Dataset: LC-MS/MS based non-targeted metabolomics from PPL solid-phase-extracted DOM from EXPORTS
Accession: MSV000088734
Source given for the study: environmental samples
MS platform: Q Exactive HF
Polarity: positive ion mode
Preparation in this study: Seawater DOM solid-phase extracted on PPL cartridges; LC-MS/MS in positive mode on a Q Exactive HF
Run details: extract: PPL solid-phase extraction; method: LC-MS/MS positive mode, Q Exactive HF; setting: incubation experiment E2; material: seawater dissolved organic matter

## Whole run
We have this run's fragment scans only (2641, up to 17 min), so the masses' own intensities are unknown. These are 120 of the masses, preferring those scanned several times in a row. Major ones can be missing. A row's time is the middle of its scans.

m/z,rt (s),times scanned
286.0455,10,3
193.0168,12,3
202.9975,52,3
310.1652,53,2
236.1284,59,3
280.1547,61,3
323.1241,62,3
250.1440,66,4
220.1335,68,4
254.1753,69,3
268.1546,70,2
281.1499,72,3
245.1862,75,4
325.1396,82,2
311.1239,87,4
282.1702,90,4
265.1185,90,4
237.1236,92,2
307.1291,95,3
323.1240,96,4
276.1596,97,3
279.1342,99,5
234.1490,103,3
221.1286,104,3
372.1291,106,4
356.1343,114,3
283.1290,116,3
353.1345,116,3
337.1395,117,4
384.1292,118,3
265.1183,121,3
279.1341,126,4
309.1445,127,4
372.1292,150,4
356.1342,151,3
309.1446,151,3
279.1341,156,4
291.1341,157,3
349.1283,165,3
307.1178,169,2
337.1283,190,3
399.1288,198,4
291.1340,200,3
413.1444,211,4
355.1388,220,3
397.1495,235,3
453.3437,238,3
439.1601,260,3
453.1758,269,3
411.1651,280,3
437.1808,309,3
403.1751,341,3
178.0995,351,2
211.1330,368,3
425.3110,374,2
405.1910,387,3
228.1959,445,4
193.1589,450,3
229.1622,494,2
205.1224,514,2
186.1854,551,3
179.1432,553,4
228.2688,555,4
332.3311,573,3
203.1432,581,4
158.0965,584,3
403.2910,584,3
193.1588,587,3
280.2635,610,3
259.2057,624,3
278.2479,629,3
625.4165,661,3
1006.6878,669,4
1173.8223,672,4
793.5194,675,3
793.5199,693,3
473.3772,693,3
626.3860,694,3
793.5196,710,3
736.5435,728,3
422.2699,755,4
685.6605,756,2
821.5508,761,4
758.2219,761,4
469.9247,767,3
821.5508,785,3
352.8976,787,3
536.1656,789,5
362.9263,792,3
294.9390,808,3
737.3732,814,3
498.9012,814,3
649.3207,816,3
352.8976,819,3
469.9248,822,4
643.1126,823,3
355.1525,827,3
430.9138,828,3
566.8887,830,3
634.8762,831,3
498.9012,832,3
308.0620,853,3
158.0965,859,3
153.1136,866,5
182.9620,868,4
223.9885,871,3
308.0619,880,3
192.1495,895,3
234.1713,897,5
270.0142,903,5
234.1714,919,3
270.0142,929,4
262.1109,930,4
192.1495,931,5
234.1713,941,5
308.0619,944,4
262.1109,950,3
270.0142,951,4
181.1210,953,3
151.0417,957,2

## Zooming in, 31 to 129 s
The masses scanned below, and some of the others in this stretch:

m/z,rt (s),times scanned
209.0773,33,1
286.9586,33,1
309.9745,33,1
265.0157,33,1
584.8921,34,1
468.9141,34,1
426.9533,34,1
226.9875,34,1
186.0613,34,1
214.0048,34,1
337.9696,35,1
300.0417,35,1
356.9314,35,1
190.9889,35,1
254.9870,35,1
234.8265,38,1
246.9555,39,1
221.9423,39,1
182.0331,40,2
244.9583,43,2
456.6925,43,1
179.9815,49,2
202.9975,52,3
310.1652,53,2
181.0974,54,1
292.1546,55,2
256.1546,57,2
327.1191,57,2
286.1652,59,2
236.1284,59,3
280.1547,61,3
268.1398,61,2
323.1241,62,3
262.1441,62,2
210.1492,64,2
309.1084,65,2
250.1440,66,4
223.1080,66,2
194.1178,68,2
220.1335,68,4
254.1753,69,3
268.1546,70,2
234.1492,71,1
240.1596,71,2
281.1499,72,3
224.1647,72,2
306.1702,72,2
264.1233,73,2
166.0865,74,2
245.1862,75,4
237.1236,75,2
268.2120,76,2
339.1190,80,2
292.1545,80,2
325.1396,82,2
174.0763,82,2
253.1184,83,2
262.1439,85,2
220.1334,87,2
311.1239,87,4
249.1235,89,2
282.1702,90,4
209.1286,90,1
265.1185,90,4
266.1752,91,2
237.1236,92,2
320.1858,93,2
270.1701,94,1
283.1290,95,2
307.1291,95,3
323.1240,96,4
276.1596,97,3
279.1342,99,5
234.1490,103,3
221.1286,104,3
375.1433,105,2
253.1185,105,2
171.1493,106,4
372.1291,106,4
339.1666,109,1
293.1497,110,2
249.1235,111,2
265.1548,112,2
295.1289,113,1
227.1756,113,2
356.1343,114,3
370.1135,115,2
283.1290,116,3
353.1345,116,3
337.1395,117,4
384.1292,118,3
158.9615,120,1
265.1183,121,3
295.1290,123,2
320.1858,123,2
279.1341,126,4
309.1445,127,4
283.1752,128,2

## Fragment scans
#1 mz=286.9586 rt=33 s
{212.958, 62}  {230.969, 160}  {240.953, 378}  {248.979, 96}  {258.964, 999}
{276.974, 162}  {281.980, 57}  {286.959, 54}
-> Reads as inorganic or metal-containing ion. (p = 0.80)

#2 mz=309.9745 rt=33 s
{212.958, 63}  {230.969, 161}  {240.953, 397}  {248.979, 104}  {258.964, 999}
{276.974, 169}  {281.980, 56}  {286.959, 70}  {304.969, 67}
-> Reads as inorganic or metal-containing ion. (p = 0.80)

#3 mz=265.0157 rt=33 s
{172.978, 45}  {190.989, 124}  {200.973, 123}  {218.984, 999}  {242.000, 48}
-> Reads as metal adduct ion. (p = 0.66)

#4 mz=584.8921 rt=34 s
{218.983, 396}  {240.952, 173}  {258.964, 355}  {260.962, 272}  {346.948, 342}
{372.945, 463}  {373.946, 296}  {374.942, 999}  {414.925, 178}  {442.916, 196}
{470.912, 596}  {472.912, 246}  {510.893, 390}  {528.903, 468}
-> Reads as inorganic or metal-containing ion. (p = 0.80)

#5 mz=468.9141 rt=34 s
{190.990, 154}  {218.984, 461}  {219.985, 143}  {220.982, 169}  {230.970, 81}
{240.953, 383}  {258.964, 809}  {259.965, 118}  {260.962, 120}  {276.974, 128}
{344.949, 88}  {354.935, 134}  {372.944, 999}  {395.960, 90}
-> Reads as inorganic or metal-containing ion. (p = 0.80)

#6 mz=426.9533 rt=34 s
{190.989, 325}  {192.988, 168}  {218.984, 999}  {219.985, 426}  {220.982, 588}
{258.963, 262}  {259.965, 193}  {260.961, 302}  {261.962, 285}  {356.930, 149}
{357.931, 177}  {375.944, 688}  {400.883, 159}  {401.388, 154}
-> Reads as inorganic or metal-containing ion. (p = 0.80)

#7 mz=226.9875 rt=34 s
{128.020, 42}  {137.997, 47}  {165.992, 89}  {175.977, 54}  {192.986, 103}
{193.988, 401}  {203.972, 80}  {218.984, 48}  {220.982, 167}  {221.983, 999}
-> Reads as inorganic or metal-containing ion. (p = 0.80)

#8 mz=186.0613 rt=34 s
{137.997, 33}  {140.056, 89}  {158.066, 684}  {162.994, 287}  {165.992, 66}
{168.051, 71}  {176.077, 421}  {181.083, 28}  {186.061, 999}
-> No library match. Formula: undetermined. Precursor loses H2O to 168.051, CO to 158.066, CH2O2 to 140.056.

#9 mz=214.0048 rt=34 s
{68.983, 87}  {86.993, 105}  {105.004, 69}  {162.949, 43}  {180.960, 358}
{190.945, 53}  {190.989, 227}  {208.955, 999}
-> Reads as inorganic or metal-containing ion. (p = 0.80)

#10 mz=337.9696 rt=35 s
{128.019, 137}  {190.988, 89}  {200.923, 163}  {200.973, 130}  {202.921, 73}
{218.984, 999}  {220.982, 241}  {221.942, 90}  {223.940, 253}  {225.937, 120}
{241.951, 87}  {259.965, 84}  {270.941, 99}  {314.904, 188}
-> Reads as inorganic or metal-containing ion. (p = 0.80)

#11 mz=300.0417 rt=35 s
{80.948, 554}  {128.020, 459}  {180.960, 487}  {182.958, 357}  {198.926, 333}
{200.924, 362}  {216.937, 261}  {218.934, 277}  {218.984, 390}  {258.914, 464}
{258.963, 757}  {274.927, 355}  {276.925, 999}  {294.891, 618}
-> Reads as inorganic or metal-containing ion. (p = 0.65)

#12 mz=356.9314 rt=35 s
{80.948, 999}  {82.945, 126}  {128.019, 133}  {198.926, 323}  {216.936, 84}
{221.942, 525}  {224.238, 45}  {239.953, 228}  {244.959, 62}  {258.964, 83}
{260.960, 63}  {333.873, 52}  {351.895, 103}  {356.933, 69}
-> Reads as inorganic or metal-containing ion. (p = 0.80)

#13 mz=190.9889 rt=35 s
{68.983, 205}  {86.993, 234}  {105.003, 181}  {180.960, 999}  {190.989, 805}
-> Reads as inorganic or metal-containing ion. (p = 0.65)

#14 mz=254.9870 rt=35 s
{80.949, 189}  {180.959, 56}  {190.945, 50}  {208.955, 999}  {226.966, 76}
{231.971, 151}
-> Reads as inorganic or metal-containing ion. (p = 0.80)

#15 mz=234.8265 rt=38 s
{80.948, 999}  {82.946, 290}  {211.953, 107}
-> Reads as inorganic or metal-containing ion. (p = 0.80)

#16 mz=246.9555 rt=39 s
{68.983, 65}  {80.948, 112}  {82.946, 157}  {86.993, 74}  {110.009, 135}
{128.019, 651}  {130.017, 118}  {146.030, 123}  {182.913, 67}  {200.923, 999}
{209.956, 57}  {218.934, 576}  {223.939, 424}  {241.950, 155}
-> Reads as inorganic or metal-containing ion. (p = 0.80)

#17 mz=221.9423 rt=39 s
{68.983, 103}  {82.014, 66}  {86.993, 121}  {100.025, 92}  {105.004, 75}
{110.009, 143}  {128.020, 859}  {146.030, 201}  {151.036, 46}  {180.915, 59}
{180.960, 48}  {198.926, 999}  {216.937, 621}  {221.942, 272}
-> Reads as metal adduct ion. (p = 0.58)

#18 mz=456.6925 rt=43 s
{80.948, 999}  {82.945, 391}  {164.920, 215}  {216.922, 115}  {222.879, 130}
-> Reads as inorganic or metal-containing ion. (p = 0.80)

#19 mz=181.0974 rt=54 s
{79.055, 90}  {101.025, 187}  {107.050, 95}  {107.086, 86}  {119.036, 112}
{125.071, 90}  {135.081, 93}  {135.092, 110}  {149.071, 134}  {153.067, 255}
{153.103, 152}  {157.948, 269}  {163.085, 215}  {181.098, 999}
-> Ion formula probably C9H13N2O2+. (p = 0.83).
Peaks: m/z 181.098 precursor | m/z 153.103 C8H13N2O+ (CO lost) | m/z 153.067 C7H9N2O2+ (C2H4 lost) | m/z 149.071 C8H9N2O+ (CH4O lost) | m/z 135.092 C8H11N2+ (CH2O2 lost) | m/z 125.071 C6H9N2O+ (C3H4O lost) | m/z 119.036 C7H5NO+• | m/z 107.086 C8H11+ (CH2N2O2 lost) | m/z 107.050 C7H7O+ (C2H6N2O lost) | m/z 79.055 C6H7+

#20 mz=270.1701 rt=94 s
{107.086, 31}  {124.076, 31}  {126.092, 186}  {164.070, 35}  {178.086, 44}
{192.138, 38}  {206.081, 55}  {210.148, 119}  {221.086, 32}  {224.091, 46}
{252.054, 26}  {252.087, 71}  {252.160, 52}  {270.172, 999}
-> Likely formula C14H23NO4 ([M+H]+, ion C14H24NO4+).

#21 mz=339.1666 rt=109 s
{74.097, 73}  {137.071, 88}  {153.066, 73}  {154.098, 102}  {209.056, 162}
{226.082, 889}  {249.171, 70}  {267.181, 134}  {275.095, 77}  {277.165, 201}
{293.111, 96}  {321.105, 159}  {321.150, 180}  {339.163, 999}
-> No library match. Formula: undetermined. Fragments with one fitting formula: 154.098 C7H12N3O+, 137.071 C7H9N2O+, 74.097 C4H12N+.

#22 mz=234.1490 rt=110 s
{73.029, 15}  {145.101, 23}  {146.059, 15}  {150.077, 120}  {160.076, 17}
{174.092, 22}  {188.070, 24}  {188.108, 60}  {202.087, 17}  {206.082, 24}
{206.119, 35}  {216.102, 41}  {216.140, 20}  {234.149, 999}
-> Ion formula probably C14H20NO2+.

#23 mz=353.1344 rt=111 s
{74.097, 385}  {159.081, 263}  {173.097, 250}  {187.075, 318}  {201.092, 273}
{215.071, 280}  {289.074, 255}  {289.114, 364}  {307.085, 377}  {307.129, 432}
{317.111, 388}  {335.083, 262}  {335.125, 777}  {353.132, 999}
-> Ion formula probably C16H21N2O7+. This scan alone may not settle the call. (p = 0.82).
Peaks: m/z 353.132 precursor | m/z 335.125 C16H19N2O6+ (H2O lost) | m/z 307.129 C15H19N2O5+ (CH2O2 lost) | m/z 215.071 C13H11O3+ | m/z 201.092 C13H13O2+ | m/z 187.075 C12H11O2+ | m/z 173.097 C12H13O+ | m/z 159.081 C11H11O+ | m/z 74.097 C4H12N+

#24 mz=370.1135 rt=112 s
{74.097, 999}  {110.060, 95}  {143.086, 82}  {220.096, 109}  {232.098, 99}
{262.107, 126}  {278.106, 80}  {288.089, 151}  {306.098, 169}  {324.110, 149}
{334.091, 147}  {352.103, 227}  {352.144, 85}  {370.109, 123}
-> Likely formula C16H19NO9 ([M+H]+, ion C16H20NO9+). (p = 0.84).
Peaks: m/z 306.098 C15H16NO6+ (CH2O2 + H2O lost) | m/z 232.098 C13H14NO3+ | m/z 143.086 C11H11+ | m/z 110.060 C6H8NO+ | m/z 74.097 C4H12N+

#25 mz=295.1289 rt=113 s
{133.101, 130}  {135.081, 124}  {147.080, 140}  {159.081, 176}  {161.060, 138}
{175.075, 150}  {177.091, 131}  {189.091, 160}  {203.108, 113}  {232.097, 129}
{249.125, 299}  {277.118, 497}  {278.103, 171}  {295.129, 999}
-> Composition C14H19N2O5+; not identified further. (p = 0.99).
Peaks: m/z 295.129 precursor | m/z 278.103 C14H16NO5+ (NH3 lost) | m/z 249.125 C13H17N2O3+ (CH2O2 lost) | m/z 232.097 C13H14NO3+ (CH5NO2 lost) | m/z 203.108 C13H15O2+ (CH4N2O3 lost) | m/z 189.091 C12H13O2+ | m/z 177.091 C11H13O2+ | m/z 175.075 C11H11O2+ | m/z 161.060 C10H9O2+ | m/z 159.081 C11H11O+ | m/z 147.080 C10H11O+ | m/z 135.081 C9H11O+ | m/z 133.101 C10H13+

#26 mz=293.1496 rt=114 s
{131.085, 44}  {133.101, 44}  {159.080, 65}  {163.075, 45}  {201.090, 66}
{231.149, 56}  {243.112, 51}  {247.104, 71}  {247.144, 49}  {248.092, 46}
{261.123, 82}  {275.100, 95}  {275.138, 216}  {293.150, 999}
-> Ion formula probably C15H21N2O4+. This scan alone may not settle the call.

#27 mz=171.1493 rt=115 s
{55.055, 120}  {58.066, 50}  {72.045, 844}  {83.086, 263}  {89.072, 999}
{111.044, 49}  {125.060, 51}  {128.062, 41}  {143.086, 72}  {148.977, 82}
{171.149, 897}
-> Likely formula C9H18N2O ([M+H]+, ion C9H19N2O+). (p = 0.88).
Peaks: m/z 171.149 precursor | m/z 89.072 C3H9N2O+ (C6H10 lost) | m/z 83.086 C6H11+ (C3H8N2O lost) | m/z 72.045 C3H6NO+ (C6H13N lost) | m/z 58.066 C3H8N+ | m/z 55.055 C4H7+
Chance of each structure for C9H18N2O [M+H]+: 3-Cyclohexyl-1,1-dimethylurea, CN(C)C(=O)NC1CCCCC1 (14%) | none of these (86%)

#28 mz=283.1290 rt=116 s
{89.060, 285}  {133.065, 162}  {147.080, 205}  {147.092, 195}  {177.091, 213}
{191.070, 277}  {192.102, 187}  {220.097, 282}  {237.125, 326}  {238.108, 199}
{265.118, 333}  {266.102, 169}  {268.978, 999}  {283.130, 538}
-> Ion formula probably C13H19N2O5+. (p = 0.55).
Peaks: m/z 283.130 precursor | m/z 238.108 C12H16NO4+ (CH3NO lost) | m/z 237.125 C12H17N2O3+ (CH2O2 lost) | m/z 220.097 C12H14NO3+ (CH5NO2 lost) | m/z 192.102 C11H14NO2+ (C2H5NO3 lost) | m/z 191.070 C11H11O3+ (C2H8N2O2 lost) | m/z 177.091 C11H13O2+ | m/z 147.092 C9H11N2+ | m/z 147.080 C10H11O+ | m/z 133.065 C9H9O+ | m/z 89.060 C4H9O2+

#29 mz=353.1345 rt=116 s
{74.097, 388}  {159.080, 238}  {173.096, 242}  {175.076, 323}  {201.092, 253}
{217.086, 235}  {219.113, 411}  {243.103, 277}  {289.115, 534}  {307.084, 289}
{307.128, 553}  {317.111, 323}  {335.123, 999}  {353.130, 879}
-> Ion formula probably C16H21N2O7+. This scan alone may not settle the call. (p = 0.82).
Peaks: m/z 243.103 C15H15O3+ | m/z 219.113 C12H15N2O2+ | m/z 217.086 C13H13O3+ | m/z 201.092 C13H13O2+ | m/z 175.076 C11H11O2+ | m/z 173.096 C12H13O+ | m/z 159.080 C11H11O+ | m/z 74.097 C4H12N+

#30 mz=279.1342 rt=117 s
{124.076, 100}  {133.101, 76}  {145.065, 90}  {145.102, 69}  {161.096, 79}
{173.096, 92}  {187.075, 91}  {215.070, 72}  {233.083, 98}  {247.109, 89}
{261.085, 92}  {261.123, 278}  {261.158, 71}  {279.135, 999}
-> Ion formula probably C14H19N2O4+. (p = 0.58).
Peaks: m/z 279.135 precursor | m/z 261.123 C14H17N2O3+ (H2O lost) | m/z 247.109 C13H15N2O3+ (CH4O lost) | m/z 233.083 C13H13O4+ (CH6N2 lost) | m/z 187.075 C12H11O2+ (C2H8N2O2 lost) | m/z 173.096 C12H13O+ | m/z 161.096 C11H13O+ | m/z 145.102 C11H13+ | m/z 145.065 C10H9O+ | m/z 133.101 C10H13+ | m/z 124.076 C7H10NO+

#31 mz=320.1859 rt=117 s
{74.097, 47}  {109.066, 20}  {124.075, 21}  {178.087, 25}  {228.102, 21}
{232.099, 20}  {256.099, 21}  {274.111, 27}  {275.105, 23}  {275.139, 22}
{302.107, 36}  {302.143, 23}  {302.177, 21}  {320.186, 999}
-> Ion formula probably C18H26NO4+.

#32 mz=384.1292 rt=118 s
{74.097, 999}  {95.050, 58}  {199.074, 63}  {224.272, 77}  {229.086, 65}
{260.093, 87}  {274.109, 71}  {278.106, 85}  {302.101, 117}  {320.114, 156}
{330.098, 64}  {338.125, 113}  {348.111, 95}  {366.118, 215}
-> Ion formula probably C17H22NO9+. This scan alone may not settle the call. (p = 0.82).
Peaks: m/z 338.125 C16H20NO7+ (CH2O2 lost) | m/z 330.098 C17H16NO6+ (3 H2O lost) | m/z 320.114 C16H18NO6+ (CH2O2 + H2O lost) | m/z 302.101 C13H18O8+• | m/z 274.109 C15H16NO4+ | m/z 260.093 C14H14NO4+ | m/z 229.086 C14H13O3+ | m/z 95.050 C6H7O+ | m/z 74.097 C4H12N+

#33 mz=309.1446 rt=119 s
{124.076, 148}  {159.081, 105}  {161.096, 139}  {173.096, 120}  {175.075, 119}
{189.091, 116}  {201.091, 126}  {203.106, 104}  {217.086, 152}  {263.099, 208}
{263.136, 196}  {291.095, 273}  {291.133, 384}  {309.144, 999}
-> Composition C15H21N2O5+; not identified further. This scan alone may not settle the call.

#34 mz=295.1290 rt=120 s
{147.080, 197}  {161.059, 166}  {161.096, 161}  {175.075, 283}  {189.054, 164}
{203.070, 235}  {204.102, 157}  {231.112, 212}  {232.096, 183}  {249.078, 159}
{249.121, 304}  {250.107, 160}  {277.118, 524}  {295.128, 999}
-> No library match. Formula: undetermined. Precursor loses CH3NO to 250.107.

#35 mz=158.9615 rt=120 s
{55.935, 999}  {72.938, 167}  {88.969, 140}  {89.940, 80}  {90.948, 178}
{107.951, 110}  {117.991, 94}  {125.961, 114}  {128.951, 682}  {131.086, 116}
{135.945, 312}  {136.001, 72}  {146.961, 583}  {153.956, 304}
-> Reads as salt cluster ion. (p = 0.80)

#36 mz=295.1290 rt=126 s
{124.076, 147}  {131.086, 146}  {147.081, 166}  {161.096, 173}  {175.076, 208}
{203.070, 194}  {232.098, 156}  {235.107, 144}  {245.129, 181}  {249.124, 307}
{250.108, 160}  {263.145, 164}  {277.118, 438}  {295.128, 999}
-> Composition C14H19N2O5+; not identified further. (p = 0.96).
Peaks: m/z 295.128 precursor | m/z 277.118 C14H17N2O4+ (H2O lost) | m/z 250.108 C13H16NO4+ (CH3NO lost) | m/z 249.124 C13H17N2O3+ (CH2O2 lost) | m/z 232.098 C13H14NO3+ (CH5NO2 lost) | m/z 175.076 C11H11O2+ | m/z 161.096 C11H13O+ | m/z 147.081 C10H11O+ | m/z 131.086 C10H11+ | m/z 124.076 C7H10NO+
Chance of each structure for C14H18N2O5 [M+H]+: NC(=O)CCC(NC(Cc1ccccc1)C(=O)O)C(=O)O (20%) | Aspartame, COC(=O)C(Cc1ccccc1)NC(=O)C(N)CC(=O)O (4%) | none of these (76%)

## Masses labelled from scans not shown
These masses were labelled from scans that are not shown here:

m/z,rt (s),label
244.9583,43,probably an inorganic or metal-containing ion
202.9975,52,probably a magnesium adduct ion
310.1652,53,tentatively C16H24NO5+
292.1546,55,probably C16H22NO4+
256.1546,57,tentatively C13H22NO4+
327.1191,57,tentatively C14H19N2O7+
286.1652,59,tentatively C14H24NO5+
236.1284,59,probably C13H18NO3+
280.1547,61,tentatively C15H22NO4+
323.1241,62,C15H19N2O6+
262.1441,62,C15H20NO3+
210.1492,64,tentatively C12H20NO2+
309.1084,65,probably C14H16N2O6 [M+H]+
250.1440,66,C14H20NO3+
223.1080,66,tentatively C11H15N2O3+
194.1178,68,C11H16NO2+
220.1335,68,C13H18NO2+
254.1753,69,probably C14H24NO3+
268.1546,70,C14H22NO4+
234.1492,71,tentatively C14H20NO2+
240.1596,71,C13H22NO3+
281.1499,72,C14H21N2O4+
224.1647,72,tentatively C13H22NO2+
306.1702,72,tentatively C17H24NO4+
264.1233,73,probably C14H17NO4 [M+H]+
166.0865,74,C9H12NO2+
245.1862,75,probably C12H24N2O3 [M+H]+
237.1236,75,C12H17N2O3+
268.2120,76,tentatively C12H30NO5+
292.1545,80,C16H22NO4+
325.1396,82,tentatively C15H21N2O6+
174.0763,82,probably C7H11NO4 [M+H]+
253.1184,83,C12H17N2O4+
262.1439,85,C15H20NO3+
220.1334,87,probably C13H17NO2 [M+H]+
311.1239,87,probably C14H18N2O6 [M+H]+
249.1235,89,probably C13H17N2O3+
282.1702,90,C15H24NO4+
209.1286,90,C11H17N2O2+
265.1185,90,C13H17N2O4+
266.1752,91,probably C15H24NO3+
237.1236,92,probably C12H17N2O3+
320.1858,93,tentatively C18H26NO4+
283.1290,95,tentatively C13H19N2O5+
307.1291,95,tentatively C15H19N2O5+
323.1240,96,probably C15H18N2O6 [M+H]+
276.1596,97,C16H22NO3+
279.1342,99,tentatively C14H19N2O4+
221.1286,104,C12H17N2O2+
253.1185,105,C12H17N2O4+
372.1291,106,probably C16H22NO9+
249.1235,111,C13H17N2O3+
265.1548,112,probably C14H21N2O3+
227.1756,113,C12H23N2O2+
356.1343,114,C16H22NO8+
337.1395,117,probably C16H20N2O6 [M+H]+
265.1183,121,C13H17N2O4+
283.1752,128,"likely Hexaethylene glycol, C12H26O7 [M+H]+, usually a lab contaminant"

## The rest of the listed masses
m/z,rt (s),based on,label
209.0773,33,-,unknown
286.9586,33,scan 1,probably an inorganic or metal-containing ion
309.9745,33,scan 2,probably an inorganic or metal-containing ion
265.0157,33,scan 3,probably a metal adduct ion
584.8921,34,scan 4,probably an inorganic or metal-containing ion
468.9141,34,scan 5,probably an inorganic or metal-containing ion
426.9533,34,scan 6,probably an inorganic or metal-containing ion
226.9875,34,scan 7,probably an inorganic or metal-containing ion
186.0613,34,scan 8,unknown
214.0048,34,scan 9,probably an inorganic or metal-containing ion
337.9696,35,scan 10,probably an inorganic or metal-containing ion
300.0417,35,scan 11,probably an inorganic or metal-containing ion
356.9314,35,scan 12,probably an inorganic or metal-containing ion
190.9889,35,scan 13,probably an inorganic or metal-containing ion
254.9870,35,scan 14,probably an inorganic or metal-containing ion
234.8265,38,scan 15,probably an inorganic or metal-containing ion
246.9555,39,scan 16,probably an inorganic or metal-containing ion
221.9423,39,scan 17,probably a metal adduct ion
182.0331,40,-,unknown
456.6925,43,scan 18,probably an inorganic or metal-containing ion
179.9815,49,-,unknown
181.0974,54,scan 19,tentatively C9H13N2O2+
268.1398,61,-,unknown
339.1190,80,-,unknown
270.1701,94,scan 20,probably C14H23NO4 [M+H]+
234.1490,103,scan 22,tentatively C14H20NO2+
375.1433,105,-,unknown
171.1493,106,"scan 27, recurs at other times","probably C9H18N2O [M+H]+ (perhaps background, or a peak's tail)"
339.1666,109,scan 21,unknown
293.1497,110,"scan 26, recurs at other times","tentatively C15H21N2O4+ (perhaps background, or a peak's tail)"
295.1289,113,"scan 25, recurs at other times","C14H19N2O5+ (perhaps background, or a peak's tail)"
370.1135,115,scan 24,probably C16H19NO9 [M+H]+
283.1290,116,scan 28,tentatively C13H19N2O5+
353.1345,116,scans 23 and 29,tentatively C16H21N2O7+
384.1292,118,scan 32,tentatively C17H22NO9+
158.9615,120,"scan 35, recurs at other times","probably a salt cluster ion (perhaps background, or a peak's tail)"
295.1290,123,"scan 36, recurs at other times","C14H19N2O5+ (perhaps background, or a peak's tail)"
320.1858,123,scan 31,tentatively C18H26NO4+
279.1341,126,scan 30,tentatively C14H19N2O4+
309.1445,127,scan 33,probably C15H21N2O5+